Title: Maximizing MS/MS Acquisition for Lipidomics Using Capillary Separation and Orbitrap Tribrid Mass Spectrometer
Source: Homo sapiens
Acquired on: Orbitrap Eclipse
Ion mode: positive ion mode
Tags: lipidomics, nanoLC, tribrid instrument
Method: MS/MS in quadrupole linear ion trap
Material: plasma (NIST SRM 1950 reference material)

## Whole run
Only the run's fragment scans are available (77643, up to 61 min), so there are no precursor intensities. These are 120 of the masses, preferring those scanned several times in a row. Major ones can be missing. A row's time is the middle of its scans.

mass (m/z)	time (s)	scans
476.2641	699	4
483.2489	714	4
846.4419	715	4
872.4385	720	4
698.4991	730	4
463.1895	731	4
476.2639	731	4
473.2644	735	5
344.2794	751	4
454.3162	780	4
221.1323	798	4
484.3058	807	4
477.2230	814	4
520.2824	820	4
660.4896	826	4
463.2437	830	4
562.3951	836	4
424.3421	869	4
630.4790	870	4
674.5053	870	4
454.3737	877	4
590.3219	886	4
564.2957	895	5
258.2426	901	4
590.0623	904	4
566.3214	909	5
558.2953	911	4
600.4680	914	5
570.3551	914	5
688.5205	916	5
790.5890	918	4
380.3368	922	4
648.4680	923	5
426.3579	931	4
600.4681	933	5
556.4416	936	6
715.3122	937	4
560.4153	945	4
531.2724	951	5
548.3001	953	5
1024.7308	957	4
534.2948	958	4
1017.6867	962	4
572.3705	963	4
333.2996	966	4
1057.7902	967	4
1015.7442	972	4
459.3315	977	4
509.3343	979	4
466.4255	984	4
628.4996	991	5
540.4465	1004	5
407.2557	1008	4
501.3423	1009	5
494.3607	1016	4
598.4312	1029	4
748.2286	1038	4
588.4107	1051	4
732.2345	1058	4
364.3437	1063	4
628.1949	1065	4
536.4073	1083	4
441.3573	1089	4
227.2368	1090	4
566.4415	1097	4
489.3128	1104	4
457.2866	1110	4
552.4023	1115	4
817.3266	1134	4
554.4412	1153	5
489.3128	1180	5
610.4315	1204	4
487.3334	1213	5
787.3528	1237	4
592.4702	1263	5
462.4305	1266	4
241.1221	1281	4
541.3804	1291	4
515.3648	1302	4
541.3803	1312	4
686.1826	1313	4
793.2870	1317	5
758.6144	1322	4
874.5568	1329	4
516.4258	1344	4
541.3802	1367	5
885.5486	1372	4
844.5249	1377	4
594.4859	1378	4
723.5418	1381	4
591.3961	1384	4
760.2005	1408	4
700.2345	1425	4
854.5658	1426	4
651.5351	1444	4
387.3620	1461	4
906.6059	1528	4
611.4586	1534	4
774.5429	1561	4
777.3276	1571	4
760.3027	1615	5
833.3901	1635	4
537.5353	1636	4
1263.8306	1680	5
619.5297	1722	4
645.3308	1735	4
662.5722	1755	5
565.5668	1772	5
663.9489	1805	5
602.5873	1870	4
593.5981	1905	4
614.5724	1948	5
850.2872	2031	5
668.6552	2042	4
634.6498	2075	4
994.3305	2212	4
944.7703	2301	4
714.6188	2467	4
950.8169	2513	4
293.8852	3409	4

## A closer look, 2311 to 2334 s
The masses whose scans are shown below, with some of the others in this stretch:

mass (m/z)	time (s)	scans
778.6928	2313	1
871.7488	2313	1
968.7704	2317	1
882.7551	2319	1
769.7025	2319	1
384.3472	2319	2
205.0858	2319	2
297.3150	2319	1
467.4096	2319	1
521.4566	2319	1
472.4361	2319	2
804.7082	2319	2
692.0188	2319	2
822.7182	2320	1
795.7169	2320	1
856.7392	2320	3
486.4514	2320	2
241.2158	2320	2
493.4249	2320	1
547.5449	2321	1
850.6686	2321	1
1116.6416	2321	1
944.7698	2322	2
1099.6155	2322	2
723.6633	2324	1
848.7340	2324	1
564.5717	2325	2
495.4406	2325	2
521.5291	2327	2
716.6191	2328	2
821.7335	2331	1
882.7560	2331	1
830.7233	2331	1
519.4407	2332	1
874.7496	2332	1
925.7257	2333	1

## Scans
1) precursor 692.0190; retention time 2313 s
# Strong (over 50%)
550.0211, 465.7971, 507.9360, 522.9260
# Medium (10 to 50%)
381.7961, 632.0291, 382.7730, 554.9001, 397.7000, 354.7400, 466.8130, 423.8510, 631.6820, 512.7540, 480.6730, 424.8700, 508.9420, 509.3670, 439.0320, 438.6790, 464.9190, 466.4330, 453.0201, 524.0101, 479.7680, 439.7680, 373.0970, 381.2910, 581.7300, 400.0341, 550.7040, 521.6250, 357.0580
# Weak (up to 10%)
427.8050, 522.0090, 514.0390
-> Reads as inorganic or metal-containing ion.

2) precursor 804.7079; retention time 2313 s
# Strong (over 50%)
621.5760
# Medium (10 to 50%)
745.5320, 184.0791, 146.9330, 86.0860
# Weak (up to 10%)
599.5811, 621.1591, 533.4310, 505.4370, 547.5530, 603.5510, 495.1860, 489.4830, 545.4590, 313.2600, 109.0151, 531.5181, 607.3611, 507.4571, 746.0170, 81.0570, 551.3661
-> Best ion formula, uncertain: C50H94NO6+.

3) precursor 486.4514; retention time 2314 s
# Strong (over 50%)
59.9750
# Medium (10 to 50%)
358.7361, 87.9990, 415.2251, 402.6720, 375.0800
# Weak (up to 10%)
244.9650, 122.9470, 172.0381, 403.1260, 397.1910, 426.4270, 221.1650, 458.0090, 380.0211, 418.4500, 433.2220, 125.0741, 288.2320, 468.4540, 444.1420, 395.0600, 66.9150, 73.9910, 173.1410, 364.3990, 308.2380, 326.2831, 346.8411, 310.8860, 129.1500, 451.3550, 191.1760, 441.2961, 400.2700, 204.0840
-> Best ion formula, uncertain: C29H60NO4+. Some main peaks are unassigned, so the spectrum may be mixed.

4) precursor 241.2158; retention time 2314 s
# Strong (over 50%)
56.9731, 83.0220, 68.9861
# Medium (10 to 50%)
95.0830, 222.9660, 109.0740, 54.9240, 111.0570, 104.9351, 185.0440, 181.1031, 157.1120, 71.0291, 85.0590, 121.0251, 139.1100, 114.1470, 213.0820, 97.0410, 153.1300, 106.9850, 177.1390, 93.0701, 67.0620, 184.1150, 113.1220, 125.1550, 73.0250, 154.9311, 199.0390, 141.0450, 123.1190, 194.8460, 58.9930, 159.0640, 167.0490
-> No confident match or formula.

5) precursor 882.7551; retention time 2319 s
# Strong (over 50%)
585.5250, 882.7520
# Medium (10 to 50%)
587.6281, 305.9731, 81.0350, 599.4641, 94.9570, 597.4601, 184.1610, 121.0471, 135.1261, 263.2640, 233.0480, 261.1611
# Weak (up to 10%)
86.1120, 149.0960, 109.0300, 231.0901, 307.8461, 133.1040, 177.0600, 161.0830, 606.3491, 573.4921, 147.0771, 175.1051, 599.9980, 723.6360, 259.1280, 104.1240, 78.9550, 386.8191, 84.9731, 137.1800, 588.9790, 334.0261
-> Best ion formula, uncertain: C56H100NO6+.

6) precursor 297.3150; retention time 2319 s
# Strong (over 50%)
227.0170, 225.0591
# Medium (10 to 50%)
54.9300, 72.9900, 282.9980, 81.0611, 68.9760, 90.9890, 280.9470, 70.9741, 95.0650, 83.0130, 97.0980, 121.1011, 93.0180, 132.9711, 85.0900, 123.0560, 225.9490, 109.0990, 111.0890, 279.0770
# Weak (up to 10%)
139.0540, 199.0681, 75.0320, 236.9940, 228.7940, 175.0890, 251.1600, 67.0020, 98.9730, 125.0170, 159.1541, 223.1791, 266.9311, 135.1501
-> No confident match or formula.

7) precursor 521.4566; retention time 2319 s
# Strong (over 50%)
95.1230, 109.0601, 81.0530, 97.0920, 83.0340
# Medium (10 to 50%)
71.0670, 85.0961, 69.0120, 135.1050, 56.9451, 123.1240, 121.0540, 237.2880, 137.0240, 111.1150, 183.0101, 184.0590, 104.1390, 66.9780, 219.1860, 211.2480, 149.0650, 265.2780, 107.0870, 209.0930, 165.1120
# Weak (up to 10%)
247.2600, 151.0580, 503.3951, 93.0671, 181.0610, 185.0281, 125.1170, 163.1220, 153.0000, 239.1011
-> No confident match or formula.

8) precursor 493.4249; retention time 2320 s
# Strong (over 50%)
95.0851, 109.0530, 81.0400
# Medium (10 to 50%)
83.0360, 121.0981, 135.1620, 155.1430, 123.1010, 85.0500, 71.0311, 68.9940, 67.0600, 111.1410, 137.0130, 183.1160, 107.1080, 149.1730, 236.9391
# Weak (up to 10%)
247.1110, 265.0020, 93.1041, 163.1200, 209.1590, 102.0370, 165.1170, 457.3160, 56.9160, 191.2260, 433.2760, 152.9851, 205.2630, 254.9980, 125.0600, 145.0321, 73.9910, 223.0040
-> Best ion formula, uncertain: C31H57O4+.

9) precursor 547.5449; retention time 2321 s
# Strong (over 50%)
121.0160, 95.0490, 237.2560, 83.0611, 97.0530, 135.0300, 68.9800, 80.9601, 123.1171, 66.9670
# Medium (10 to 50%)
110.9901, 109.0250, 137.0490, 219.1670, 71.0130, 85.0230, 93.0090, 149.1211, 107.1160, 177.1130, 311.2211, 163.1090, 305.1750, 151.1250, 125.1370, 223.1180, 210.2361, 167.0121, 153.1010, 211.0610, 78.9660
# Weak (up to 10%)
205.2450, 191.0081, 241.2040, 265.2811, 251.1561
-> No confident match or formula.

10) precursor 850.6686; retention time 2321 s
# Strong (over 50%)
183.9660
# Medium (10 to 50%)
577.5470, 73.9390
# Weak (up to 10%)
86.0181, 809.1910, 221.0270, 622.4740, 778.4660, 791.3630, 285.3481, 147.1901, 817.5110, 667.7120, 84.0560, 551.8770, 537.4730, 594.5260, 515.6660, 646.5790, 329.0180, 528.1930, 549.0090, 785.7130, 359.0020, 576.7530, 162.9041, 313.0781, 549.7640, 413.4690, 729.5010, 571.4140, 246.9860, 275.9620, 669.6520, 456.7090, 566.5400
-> Best ion formula, uncertain: C50H93NO7P+. A better scan would help confirm this. Some main peaks are unassigned, so the spectrum may be mixed.

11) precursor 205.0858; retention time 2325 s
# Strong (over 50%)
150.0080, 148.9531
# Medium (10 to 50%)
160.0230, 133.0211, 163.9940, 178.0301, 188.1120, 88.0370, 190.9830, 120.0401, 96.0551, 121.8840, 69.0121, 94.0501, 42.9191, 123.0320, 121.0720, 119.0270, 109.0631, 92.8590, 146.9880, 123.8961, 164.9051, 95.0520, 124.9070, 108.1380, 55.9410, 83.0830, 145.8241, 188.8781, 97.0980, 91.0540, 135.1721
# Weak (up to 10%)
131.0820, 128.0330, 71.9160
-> No annotation.

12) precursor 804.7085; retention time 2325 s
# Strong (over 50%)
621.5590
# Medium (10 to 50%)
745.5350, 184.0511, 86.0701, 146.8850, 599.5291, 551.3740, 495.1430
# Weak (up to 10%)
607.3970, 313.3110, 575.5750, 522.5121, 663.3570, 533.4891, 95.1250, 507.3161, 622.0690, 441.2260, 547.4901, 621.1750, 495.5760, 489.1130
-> Best ion formula, uncertain: C50H94NO6+. Some main peaks are unassigned, so the spectrum may be mixed.

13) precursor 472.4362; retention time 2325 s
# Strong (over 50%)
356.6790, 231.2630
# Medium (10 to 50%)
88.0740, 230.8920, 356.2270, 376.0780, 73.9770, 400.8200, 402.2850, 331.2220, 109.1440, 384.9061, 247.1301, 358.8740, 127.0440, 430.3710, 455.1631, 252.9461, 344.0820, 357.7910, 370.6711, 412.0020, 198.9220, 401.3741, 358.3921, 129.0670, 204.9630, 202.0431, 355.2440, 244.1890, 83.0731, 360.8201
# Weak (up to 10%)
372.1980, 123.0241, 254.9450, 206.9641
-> Best ion formula, uncertain: C28H58NO4+. This ion alone may not settle the call.

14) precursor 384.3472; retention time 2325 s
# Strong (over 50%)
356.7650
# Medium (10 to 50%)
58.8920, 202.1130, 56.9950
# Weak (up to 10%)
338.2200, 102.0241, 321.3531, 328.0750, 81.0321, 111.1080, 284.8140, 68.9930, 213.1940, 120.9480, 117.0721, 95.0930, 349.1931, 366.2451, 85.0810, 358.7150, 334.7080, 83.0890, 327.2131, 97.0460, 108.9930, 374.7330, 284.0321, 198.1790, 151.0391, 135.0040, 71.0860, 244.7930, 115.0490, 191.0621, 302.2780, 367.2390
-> Best ion formula, uncertain: C23H46NO3+. Some main peaks are unassigned, so the spectrum may be mixed.

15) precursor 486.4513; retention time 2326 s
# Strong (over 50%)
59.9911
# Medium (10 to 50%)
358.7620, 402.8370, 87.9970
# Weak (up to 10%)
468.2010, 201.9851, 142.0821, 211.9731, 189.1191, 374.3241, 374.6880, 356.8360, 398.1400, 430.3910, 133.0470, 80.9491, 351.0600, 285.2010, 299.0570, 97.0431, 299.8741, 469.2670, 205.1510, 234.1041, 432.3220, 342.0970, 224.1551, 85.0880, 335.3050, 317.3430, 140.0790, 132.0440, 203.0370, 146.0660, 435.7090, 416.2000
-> Best ion formula, uncertain: C29H60NO4+. Some main peaks are unassigned, so the spectrum may be mixed.

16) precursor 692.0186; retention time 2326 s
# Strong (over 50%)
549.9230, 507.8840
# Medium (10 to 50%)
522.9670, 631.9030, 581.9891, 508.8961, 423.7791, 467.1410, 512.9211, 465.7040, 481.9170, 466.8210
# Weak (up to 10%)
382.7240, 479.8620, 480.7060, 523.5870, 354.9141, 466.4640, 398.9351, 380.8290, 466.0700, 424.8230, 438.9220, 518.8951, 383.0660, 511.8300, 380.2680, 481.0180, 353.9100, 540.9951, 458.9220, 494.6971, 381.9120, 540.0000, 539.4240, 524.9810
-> Reads as inorganic or metal-containing ion.

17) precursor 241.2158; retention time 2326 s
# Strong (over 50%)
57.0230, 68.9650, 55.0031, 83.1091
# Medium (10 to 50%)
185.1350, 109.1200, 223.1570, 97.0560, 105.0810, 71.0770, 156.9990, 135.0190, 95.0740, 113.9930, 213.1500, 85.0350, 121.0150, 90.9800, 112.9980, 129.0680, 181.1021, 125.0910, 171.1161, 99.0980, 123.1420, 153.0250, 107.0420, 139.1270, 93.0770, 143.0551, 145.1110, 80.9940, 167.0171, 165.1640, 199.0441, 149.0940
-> Not annotated.

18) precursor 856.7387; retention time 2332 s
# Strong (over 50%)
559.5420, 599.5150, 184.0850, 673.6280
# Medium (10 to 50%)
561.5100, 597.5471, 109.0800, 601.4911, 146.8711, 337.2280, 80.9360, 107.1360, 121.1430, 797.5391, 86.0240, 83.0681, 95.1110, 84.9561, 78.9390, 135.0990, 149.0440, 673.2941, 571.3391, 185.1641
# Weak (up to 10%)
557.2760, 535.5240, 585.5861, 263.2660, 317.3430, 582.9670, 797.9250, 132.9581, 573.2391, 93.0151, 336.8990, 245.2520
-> Best ion formula, uncertain: C54H98NO6+.

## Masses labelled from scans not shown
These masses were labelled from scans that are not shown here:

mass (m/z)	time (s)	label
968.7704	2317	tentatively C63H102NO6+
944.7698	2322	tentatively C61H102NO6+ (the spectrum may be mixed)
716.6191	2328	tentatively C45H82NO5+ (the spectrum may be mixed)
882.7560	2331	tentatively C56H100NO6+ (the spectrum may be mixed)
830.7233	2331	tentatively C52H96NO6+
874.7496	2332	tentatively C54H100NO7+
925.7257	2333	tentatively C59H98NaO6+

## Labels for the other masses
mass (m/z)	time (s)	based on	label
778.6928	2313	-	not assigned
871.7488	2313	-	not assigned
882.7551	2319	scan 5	tentatively C56H100NO6+
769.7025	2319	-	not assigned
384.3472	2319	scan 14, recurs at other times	tentatively C23H46NO3+ (the spectrum may be mixed) (perhaps background, or a peak's tail)
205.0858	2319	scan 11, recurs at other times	not assigned (perhaps background, or a peak's tail)
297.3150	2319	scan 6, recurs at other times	not assigned (perhaps background, or a peak's tail)
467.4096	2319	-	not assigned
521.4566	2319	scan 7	not assigned
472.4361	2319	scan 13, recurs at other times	tentatively C28H58NO4+ (perhaps background, or a peak's tail)
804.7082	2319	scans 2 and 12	tentatively C50H94NO6+
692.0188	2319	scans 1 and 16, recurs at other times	probably an inorganic or metal-containing ion (perhaps background, or a peak's tail)
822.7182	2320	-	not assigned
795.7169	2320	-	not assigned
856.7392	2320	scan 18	tentatively C54H98NO6+
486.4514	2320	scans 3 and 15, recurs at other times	tentatively C29H60NO4+ (the spectrum may be mixed) (perhaps background, or a peak's tail)
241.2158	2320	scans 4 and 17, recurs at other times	not assigned (perhaps background, or a peak's tail)
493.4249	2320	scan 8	tentatively C31H57O4+
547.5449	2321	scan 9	not assigned
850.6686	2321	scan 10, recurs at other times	tentatively C50H93NO7P+ (the spectrum may be mixed) (perhaps background, or a peak's tail)
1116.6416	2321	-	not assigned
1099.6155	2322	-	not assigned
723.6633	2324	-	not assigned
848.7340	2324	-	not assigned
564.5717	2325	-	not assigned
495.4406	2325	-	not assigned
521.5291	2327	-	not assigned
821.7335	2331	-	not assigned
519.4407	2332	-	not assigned